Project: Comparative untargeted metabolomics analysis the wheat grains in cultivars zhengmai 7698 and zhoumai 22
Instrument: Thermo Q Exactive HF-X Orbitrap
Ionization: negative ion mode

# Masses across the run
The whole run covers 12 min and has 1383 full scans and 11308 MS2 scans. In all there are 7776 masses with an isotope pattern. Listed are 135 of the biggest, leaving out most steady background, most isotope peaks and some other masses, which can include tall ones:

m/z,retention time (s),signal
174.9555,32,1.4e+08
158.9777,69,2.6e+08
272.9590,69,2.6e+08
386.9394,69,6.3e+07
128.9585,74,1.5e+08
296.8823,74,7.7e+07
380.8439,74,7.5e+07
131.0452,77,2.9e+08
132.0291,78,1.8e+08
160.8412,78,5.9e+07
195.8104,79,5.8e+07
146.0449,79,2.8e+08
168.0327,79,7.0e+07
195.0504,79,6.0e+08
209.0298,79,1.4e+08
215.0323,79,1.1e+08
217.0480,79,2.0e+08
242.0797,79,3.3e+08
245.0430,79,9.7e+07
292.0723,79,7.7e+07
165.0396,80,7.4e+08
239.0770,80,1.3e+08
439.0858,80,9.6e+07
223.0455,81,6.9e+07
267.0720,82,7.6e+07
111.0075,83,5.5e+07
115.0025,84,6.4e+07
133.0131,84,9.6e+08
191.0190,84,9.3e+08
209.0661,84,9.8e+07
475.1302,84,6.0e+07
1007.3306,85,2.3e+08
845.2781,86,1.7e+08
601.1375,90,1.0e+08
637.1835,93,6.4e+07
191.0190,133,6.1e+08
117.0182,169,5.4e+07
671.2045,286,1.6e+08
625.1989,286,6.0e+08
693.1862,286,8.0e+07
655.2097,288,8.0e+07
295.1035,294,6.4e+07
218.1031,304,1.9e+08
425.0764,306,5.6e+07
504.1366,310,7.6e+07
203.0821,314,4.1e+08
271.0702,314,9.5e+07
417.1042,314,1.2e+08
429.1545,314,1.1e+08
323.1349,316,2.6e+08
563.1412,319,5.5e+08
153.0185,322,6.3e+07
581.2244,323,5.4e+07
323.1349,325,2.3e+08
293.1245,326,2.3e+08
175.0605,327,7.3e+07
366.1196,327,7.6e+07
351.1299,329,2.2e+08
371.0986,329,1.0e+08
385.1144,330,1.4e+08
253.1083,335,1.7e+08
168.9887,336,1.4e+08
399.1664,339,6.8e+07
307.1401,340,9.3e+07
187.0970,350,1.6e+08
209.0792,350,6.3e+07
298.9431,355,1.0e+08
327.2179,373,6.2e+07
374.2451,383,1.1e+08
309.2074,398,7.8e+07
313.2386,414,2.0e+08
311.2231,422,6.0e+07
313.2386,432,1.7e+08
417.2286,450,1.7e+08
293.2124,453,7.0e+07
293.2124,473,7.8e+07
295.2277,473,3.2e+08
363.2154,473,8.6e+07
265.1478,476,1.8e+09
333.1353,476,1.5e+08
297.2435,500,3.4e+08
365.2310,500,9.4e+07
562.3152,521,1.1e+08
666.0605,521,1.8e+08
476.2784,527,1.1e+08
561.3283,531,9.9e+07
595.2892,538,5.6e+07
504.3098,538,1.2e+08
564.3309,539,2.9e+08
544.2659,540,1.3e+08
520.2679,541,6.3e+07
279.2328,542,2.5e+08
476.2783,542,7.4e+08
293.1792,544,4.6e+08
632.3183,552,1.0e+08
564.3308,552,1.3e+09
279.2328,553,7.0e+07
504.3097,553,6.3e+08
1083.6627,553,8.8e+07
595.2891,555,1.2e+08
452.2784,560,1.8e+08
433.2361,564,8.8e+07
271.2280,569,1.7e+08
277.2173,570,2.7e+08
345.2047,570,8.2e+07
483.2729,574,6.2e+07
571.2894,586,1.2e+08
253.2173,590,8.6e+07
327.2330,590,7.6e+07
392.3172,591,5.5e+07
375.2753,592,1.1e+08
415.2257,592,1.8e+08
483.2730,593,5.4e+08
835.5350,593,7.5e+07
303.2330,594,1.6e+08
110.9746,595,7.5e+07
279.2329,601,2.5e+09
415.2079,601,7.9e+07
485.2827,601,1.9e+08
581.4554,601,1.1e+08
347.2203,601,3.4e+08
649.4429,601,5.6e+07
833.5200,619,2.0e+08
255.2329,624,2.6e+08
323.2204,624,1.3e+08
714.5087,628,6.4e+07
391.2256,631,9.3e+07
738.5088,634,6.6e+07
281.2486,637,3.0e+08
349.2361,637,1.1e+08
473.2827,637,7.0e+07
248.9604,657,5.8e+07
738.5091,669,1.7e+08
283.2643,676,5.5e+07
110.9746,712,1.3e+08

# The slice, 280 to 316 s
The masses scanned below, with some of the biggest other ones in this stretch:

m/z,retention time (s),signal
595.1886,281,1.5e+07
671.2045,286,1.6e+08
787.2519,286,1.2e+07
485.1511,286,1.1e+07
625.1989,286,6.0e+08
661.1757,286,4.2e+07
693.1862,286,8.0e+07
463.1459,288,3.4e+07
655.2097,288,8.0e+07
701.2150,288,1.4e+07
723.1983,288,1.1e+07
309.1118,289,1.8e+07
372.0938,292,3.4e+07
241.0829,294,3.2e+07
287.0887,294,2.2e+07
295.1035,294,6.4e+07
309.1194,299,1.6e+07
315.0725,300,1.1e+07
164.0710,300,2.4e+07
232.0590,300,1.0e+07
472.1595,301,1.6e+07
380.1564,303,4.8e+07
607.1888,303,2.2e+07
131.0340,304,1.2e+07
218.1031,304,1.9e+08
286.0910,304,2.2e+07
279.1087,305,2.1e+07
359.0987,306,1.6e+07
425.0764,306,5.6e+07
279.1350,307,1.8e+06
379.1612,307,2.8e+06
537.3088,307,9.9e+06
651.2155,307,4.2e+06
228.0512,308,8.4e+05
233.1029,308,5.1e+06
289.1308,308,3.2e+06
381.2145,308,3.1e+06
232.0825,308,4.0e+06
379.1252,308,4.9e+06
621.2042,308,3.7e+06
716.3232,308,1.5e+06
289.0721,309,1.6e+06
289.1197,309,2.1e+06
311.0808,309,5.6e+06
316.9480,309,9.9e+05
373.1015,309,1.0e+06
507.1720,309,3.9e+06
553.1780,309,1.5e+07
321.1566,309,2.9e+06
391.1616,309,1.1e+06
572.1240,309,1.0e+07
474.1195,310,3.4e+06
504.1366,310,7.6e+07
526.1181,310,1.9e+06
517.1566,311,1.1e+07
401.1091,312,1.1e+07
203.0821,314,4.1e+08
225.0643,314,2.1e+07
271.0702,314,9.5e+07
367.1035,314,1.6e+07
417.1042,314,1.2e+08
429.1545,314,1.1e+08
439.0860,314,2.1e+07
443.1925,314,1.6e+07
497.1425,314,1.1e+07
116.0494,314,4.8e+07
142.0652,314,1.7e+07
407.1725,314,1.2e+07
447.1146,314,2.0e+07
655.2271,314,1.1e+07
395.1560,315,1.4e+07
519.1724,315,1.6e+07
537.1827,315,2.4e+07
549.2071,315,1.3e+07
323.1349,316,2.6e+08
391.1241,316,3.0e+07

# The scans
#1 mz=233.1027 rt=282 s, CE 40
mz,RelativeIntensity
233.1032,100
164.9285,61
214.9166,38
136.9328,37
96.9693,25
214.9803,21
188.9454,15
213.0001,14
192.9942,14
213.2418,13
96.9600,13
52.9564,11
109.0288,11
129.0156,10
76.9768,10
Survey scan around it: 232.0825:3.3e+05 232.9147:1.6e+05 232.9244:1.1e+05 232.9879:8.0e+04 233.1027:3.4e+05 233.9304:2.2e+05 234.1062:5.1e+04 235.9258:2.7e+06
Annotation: Reads as inorganic or metal-containing ion. (p = 0.80) The spectrum may be mixed.

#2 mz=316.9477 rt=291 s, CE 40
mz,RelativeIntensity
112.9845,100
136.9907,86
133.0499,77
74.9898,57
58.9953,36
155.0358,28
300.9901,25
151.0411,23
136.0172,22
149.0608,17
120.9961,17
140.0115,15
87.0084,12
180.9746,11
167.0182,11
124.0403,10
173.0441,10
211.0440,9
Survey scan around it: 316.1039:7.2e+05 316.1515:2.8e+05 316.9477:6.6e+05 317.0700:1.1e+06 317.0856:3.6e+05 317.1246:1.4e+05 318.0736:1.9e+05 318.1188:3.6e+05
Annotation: Not annotated. The spectrum may be mixed.

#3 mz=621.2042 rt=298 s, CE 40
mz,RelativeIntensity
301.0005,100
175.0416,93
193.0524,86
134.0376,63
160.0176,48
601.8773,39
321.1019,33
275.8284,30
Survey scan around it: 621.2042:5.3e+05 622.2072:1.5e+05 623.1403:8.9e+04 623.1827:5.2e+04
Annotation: The ion is C26H37O17-. This scan alone may not settle the call.

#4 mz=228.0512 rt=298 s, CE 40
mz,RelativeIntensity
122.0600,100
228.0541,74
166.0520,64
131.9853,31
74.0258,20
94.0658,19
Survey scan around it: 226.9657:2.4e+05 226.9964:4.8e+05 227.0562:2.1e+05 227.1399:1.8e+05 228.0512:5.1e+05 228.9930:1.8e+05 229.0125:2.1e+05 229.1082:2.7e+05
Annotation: No annotation.

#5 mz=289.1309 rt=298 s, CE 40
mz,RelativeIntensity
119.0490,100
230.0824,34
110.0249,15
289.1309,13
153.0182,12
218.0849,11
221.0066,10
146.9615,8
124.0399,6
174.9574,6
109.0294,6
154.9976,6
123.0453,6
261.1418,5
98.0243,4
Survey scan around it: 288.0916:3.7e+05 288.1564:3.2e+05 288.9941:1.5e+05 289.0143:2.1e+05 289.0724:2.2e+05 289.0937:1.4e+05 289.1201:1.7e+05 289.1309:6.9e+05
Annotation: Not annotated. The spectrum may be mixed.

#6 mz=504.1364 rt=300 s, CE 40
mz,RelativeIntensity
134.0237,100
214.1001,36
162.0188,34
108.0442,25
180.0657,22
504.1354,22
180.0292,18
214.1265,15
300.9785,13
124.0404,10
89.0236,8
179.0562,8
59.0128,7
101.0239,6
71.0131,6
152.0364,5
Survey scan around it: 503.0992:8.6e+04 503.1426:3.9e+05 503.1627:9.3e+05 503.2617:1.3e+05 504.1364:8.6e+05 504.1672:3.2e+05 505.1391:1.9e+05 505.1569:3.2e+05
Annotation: DIBOA + O-Hex-Hex, O=C1C(OC2OC(CO)C(OC3OC(CO)C(O)C(O)C3O)C(O)C2O)Oc2ccccc2N1O or a close isomer (C20H27NO14, [M-H]-). (p = 0.93). Class: Benzoxazines.
Ranked candidates for C20H27NO14 [M-H]-: DIBOA + O-Hex-Hex, O=C1C(OC2OC(CO)C(OC3OC(CO)C(O)C(O)C3O)C(O)C2O)Oc2ccccc2N1O (13%) | O=C1C(OC2OC(CO)C(O)C(OC3OC(CO)C(O)C(O)C3O)C2O)Oc2ccccc2N1O (in silico) (6%) | something else (81%)
Fragment ions: 59.0128 C2H3O2- | 71.0131 C3H3O2- | 89.0236 C3H5O3- | 101.0239 C4H5O3- | 108.0442 C6H6NO- | 124.0404 C6H6NO2- | 134.0237 C7H4NO2- | 180.0292 C8H6NO4- | 180.0657 C9H10NO3- | 504.1354 C20H26NO14- precursor

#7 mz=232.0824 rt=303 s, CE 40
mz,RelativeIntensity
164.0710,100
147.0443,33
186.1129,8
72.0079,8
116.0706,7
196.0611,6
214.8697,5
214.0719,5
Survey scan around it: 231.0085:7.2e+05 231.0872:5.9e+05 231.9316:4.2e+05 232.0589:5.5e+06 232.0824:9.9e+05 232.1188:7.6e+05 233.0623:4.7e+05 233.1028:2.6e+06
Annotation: The ion is C9H14NO6-. The spectrum may be mixed.

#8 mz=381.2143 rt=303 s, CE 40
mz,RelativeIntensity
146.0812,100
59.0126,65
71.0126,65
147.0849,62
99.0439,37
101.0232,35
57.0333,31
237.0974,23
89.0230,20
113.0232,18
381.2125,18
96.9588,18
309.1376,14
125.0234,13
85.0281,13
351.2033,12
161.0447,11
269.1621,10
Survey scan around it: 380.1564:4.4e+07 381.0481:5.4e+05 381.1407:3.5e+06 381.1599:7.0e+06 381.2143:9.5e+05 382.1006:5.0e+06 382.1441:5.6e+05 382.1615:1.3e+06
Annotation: Ranked ion formulas (unconfirmed): C18H29N4O5-, score 0.82. If right, neutral C18H30N4O5, [M-H]-. If C18H29N4O5-: assigned product ions: 237.0974 C10H13N4O3-, 161.0447 C6H9O5-, 146.0812 C6H12NO3-, 125.0234 C6H5O3-, 113.0232 C5H5O3-, 101.0232 C4H5O3-, 99.0439 C5H7O2-, 89.0230 C3H5O3-, 85.0281 C4H5O2-, 71.0126 C3H3O2-, 59.0126 C2H3O2-, 57.0333 C3H5O-. The spectrum may be mixed.

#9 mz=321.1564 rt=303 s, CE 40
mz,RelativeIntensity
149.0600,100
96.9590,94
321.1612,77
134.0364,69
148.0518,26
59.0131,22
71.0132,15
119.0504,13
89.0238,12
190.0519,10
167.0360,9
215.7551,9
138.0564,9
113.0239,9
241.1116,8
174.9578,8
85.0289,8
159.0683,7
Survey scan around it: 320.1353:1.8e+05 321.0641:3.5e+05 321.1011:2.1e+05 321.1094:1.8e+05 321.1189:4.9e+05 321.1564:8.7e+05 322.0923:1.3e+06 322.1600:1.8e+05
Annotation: No confident match or formula. The spectrum may be mixed.

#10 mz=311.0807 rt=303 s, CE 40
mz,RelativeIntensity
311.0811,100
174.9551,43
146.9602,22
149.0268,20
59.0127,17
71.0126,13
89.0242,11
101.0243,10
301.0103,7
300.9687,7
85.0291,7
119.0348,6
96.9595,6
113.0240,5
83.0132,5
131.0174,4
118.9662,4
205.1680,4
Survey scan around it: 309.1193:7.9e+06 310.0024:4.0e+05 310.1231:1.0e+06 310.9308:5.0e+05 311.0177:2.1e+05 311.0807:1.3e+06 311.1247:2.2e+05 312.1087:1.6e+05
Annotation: Neutral losses: C6H10O5 to 149.0268.

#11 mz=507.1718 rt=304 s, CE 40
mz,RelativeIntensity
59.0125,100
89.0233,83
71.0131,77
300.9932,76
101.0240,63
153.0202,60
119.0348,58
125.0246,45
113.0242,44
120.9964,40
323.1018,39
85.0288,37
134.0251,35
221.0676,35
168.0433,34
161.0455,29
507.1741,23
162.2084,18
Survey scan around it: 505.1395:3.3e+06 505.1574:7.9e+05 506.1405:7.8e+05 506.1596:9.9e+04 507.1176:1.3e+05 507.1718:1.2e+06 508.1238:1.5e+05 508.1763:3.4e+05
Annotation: Tentative composition C21H31O14-. (p = 0.83).
Fragment ions: 59.0125 C2H3O2- | 71.0131 C3H3O2- | 85.0288 C4H5O2- | 89.0233 C3H5O3- | 101.0240 C4H5O3- | 113.0242 C5H5O3- | 119.0348 C4H7O4- | 125.0246 C6H5O3- | 161.0455 C6H9O5- | 507.1741 C21H31O14- precursor

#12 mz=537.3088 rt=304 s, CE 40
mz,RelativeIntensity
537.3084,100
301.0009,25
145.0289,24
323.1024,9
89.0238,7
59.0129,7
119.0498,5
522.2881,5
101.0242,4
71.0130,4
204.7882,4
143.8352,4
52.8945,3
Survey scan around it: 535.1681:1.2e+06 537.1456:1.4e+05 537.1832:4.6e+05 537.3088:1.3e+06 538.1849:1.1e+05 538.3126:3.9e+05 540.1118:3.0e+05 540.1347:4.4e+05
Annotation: No confident match or formula.

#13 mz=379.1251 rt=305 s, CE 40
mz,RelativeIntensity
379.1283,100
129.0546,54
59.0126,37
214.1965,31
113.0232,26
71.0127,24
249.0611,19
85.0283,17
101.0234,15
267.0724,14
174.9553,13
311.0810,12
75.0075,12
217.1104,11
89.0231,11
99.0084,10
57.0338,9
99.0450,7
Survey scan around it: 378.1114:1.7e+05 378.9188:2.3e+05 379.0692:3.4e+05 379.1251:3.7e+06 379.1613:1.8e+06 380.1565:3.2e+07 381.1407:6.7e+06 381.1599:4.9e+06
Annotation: No annotation.

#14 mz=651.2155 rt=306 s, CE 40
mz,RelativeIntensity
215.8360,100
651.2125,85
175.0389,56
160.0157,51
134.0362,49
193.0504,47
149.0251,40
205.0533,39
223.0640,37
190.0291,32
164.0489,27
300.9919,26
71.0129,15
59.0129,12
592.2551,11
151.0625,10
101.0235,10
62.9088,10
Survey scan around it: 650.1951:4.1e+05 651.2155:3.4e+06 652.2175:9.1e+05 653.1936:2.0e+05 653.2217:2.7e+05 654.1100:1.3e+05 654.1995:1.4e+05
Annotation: No confident match or formula.

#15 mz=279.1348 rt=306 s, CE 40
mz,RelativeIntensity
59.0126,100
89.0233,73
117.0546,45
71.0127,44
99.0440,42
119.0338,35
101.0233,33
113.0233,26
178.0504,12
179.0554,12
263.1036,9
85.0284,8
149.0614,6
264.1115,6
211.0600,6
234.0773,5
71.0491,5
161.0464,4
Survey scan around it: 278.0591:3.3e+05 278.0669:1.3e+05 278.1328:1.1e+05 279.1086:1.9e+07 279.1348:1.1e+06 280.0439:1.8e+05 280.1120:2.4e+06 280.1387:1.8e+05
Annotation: Unassigned. The spectrum may be mixed.

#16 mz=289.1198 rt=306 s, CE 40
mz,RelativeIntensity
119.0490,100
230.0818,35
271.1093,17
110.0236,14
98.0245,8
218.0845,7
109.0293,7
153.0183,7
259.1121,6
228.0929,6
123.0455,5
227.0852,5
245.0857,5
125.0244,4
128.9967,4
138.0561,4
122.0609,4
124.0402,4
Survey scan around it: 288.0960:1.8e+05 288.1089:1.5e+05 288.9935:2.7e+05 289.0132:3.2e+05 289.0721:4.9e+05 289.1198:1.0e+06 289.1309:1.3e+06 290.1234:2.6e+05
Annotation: Tentative composition C15H17N2O4-. Another ion of the same compound would help confirm this. (p = 0.50) The spectrum may be mixed.
Fragment ions: 98.0245 C4H4NO2- | 109.0293 C6H5O2- | 110.0236 C5H4NO2- | 119.0490 C8H7O- | 122.0609 C7H8NO- | 124.0402 C6H6NO2- | 125.0244 C6H5O3- | 138.0561 C7H8NO2- | 153.0183 C7H5O4- | 230.0818 C13H12NO3- loss of C2H5NO

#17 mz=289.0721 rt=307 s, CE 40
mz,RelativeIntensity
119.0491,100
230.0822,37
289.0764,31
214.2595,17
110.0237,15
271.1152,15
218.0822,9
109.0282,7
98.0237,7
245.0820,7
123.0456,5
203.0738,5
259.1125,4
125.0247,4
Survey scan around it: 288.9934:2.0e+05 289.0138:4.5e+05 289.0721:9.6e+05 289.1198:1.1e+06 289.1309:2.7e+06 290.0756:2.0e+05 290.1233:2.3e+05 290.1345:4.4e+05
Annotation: Tentative composition C15H13O6-. This spectrum alone may not be enough to confirm it. (p = 0.80) The spectrum may be mixed.
Fragment ions: 109.0282 C6H5O2- | 119.0491 C8H7O-

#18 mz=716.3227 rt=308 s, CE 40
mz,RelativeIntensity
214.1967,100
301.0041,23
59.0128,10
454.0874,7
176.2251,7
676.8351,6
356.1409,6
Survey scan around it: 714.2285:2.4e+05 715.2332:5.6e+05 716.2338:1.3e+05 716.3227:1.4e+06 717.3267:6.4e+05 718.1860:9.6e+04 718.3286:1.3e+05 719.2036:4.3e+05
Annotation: Formula C36H48FN3O11 ([M-H]-), rings plus double bonds: 14. No structure assigned.
Fragment ions: 59.0128 C2H3O2- | 214.1967 C13H25FN-

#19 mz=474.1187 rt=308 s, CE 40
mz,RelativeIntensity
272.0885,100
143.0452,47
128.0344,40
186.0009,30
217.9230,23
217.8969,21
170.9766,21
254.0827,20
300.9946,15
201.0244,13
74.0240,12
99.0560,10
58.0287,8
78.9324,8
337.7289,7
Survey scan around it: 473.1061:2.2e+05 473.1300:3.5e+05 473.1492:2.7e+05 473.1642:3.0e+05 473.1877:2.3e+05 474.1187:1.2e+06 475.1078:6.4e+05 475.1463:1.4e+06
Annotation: Tentative composition C18H24N3O10S-. (p = 0.64).
Ranked candidates for C18H25N3O10S [M-H]-: NC(CCC(=O)NC(CSc1cc(CCOO)cc(O)c1O)C(=O)NCC(=O)O)C(=O)O (in silico) (14%) | something else (86%)
Fragment ions: 58.0287 C2H4NO- | 74.0240 C2H4NO2- | 99.0560 C4H7N2O- | 128.0344 C5H6NO3- | 143.0452 C5H7N2O3- | 217.9230 CNO10S- | 254.0827 C18H10N2-• | 272.0885 C12H16O7-•

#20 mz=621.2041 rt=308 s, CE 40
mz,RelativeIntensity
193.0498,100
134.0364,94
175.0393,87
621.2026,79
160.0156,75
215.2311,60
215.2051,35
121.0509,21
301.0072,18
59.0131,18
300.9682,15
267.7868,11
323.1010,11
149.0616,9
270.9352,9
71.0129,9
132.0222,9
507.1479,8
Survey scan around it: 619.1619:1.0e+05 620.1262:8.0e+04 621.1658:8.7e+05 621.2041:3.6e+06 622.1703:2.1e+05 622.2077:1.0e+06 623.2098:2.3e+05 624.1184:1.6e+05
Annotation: C26H37O17-; most likely C26H38O17 as [M-H]-. No structure assigned. (p = 0.92).
Fragment ions: 59.0131 C2H3O2- | 71.0129 C3H3O2- | 134.0364 C8H6O2-• | 175.0393 C10H7O3- | 193.0498 C10H9O4- | 507.1479 C24H27O12- | 621.2026 C26H37O17- precursor

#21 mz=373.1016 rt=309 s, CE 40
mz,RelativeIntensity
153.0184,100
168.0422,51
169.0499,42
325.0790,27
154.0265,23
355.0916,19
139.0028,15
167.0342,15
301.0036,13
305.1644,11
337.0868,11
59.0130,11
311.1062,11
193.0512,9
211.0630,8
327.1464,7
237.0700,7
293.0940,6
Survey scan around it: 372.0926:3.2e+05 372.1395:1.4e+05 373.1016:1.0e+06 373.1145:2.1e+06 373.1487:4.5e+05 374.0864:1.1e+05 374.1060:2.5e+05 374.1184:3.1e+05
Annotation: Tentative composition C16H18N2NaO7-. Another ion of the same compound would help confirm this. (p = 0.86) The spectrum may be mixed.
Fragment ions: 59.0130 C2H3O2- | 153.0184 C7H5O4- | 154.0265 C8H5NNaO- | 167.0342 C8H7O4- | 168.0422 C9H7NNaO- | 169.0499 C8H9O4- | 325.0790 C15H14N2NaO5- loss of CH4O2

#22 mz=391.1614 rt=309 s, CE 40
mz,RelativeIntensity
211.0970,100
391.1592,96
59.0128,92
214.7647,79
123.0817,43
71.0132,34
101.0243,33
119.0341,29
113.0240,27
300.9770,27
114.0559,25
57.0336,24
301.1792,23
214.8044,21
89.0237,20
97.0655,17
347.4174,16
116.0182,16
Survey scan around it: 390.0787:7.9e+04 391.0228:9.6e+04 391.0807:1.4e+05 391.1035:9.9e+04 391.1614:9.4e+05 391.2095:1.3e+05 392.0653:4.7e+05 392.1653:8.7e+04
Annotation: Tentative composition C17H27O10-. (p = 0.81).
Fragment ions: 57.0336 C3H5O- | 59.0128 C2H3O2- | 71.0132 C3H3O2- | 89.0237 C3H5O3- | 97.0655 C6H9O- | 101.0243 C4H5O3- | 113.0240 C5H5O3- | 119.0341 C4H7O4- | 123.0817 C8H11O- | 211.0970 C11H15O4- | 391.1592 C17H27O10- precursor

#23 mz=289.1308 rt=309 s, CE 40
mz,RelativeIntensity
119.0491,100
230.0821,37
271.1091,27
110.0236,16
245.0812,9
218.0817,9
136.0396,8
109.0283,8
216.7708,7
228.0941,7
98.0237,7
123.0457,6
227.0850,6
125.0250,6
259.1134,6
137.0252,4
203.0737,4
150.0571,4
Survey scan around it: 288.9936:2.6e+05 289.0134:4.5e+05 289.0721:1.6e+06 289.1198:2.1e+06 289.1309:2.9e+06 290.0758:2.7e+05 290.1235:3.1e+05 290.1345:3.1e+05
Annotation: No confident match or formula. The spectrum may be mixed.

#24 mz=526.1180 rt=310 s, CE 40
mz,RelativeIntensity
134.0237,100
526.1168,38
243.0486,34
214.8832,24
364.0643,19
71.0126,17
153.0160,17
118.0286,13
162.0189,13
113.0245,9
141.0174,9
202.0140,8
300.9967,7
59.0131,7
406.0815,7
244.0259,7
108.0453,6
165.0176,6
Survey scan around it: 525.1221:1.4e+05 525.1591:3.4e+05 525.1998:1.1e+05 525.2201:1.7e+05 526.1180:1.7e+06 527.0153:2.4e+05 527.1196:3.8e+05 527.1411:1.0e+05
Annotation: Elutes with scan 6, and the two masses fit one molecule, C20H27NO14, as [M-H]- there and [M+Na-2H]- here. Likely DIBOA + O-Hex-Hex, O=C1C(OC2OC(CO)C(OC3OC(CO)C(O)C(O)C3O)C(O)C2O)Oc2ccccc2N1O or a close isomer (C20H27NO14, [M+Na-2H]-). (p = 0.90). Class: Benzoxazines. Another ion of the same compound would help confirm this.
Fragment ions: 59.0131 C2H3O2- | 71.0126 C3H3O2- | 108.0453 C6H6NO- | 113.0245 C5H5O3- | 118.0286 C7H4NO- | 134.0237 C7H4NO2- | 153.0160 C5H6NaO4- | 165.0176 C8H5O4- | 243.0486 C10H11O7- | 364.0643 C16H14NO9- | 526.1168 C20H25NNaO14- precursor

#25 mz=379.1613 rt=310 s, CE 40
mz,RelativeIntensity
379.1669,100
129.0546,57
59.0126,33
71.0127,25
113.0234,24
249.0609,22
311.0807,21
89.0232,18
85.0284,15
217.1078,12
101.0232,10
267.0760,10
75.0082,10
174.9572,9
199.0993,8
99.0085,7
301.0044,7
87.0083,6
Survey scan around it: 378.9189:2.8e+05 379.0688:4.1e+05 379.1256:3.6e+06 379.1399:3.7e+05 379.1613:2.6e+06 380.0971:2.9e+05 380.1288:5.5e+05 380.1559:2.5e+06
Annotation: Unknown. The spectrum may be mixed.

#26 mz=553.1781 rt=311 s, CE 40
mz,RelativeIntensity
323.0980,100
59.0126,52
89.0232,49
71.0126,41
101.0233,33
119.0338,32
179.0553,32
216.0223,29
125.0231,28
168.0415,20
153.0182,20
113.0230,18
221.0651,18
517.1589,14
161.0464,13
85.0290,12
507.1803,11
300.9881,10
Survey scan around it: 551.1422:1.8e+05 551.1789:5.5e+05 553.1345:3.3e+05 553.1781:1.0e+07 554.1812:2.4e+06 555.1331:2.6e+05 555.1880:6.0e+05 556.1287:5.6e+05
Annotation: The ion is C22H33O16-. (p = 0.99).
Fragment ions: 59.0126 C2H3O2- | 71.0126 C3H3O2- | 85.0290 C4H5O2- | 89.0232 C3H5O3- | 101.0233 C4H5O3- | 113.0230 C5H5O3- | 119.0338 C4H7O4- | 125.0231 C6H5O3- | 153.0182 C7H5O4- | 168.0415 C8H8O4-• | 179.0553 C6H11O6- | 221.0651 C8H13O7-

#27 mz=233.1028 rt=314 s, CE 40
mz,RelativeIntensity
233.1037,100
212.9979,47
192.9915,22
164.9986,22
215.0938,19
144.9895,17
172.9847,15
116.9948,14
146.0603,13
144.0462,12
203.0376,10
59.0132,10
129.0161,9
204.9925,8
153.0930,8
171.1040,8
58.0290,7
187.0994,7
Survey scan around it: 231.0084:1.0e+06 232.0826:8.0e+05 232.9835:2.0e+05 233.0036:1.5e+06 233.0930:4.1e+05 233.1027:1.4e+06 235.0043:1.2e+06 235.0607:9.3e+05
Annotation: Unknown. The spectrum may be mixed.

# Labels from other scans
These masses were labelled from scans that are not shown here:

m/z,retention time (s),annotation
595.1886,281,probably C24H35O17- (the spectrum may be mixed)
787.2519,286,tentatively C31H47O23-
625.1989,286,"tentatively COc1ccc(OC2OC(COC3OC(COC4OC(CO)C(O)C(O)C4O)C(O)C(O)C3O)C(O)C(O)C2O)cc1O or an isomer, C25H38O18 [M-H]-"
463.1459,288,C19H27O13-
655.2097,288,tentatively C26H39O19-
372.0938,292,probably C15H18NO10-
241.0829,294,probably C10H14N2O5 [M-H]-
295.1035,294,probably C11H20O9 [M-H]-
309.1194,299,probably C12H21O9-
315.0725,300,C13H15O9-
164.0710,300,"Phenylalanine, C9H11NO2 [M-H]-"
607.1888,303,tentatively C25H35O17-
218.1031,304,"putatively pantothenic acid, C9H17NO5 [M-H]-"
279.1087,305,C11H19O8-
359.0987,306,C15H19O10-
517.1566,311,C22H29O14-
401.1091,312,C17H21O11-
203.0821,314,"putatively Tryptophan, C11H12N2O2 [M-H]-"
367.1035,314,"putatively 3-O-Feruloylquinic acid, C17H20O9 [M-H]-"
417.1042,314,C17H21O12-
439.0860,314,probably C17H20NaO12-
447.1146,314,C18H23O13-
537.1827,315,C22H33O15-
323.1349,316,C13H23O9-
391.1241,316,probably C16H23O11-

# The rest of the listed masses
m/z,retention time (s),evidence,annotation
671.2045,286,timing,probably [M+HCOO]- of the molecule that gives 625.1989 (C25H38O18)
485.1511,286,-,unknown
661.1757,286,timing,probably [M+Cl]- of the molecule that gives 625.1989 (C25H38O18)
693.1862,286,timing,probably [M-H+HCOONa]- of the molecule that gives 625.1989 (C25H38O18)
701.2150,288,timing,probably [M+HCOO]- of the molecule that gives 655.2097 (tentatively C26H40O19)
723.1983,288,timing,probably [M-H+HCOONa]- of the molecule that gives 655.2097 (tentatively C26H40O19)
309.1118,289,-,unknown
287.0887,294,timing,probably [M+HCOO]- of the molecule that gives 241.0829 (C10H14N2O5)
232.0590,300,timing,probably [M-H+HCOONa]- of the molecule that gives 164.0710 (Phenylalanine)
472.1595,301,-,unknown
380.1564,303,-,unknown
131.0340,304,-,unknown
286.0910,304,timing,probably [M-H+HCOONa]- of the molecule that gives 218.1031 (putatively pantothenic acid)
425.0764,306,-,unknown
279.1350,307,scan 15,unknown
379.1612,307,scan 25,unknown
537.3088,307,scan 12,unknown
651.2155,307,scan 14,unknown
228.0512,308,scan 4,unknown
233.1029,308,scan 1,probably an inorganic or metal-containing ion
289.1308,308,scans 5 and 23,unknown
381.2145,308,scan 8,unknown
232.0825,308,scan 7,probably C9H14NO6- (the spectrum may be mixed)
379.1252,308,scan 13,unknown
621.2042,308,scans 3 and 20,probably C26H38O17 [M-H]-
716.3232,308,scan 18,probably C36H48FN3O11 [M-H]-
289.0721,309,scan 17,tentatively C15H13O6- (the spectrum may be mixed)
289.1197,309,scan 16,tentatively C15H17N2O4- (the spectrum may be mixed)
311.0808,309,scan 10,unknown
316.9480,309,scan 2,unknown
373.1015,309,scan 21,tentatively C16H18N2NaO7- (the spectrum may be mixed)
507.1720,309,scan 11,tentatively C21H31O14-
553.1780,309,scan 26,C22H33O16-
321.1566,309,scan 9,unknown
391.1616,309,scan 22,tentatively C17H27O10-
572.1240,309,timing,probably [M-H+HCOONa]- of the molecule that gives 504.1366 (DIBOA + O-Hex-Hex or an isomer)
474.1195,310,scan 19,tentatively C18H24N3O10S-
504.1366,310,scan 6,"DIBOA + O-Hex-Hex or an isomer, C20H27NO14 [M-H]-"
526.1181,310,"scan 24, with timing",probably [M+Na-2H]- of the molecule that gives 504.1366 (DIBOA + O-Hex-Hex or an isomer)
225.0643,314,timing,probably [M+Na-2H]- of the molecule that gives 203.0821 (putatively Tryptophan)
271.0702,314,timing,probably [M-H+HCOONa]- of the molecule that gives 203.0821 (putatively Tryptophan)
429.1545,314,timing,probably [2M+Na-2H]- of the molecule that gives 203.0821 (putatively Tryptophan)
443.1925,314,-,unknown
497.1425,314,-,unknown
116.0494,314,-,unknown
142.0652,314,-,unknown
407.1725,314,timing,probably [2M-H]- of the molecule that gives 203.0821 (putatively Tryptophan)
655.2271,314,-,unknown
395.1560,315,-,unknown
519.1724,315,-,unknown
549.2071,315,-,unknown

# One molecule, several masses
- At 286 s, 4 masses probably come from one molecule, tentatively COc1ccc(OC2OC(COC3OC(COC4OC(CO)C(O)C(O)C4O)C(O)C(O)C3O)C(O)C(O)C2O)cc1O or an isomer (C25H38O18): 625.1989 [M-H]-, 671.2045 [M+HCOO]-, 661.1757 [M+Cl]- and 693.1862 [M-H+HCOONa]-.
- At 288 s, 3 masses probably come from one molecule, C26H40O19: 655.2097 [M-H]-, 701.2150 [M+HCOO]- and 723.1983 [M-H+HCOONa]-.
- At 294 s, 2 masses probably come from one molecule, C10H14N2O5: 241.0829 [M-H]- and 287.0887 [M+HCOO]-.
- At 300 s, 2 masses probably come from one molecule, Phenylalanine (C9H11NO2): 164.0710 [M-H]- and 232.0590 [M-H+HCOONa]-.
- At 304 s, 2 masses probably come from one molecule, putatively pantothenic acid (C9H17NO5): 218.1031 [M-H]- and 286.0910 [M-H+HCOONa]-.
- At 310 s, 3 masses probably come from one molecule, DIBOA + O-Hex-Hex or an isomer (C20H27NO14): 504.1366 [M-H]-, 526.1181 [M+Na-2H]- and 572.1240 [M-H+HCOONa]-.
- At 314 s, 5 masses probably come from one molecule, putatively Tryptophan (C11H12N2O2): 203.0821 [M-H]-, 225.0643 [M+Na-2H]-, 271.0702 [M-H+HCOONa]-, 407.1725 [2M-H]- and 429.1545 [2M+Na-2H]-.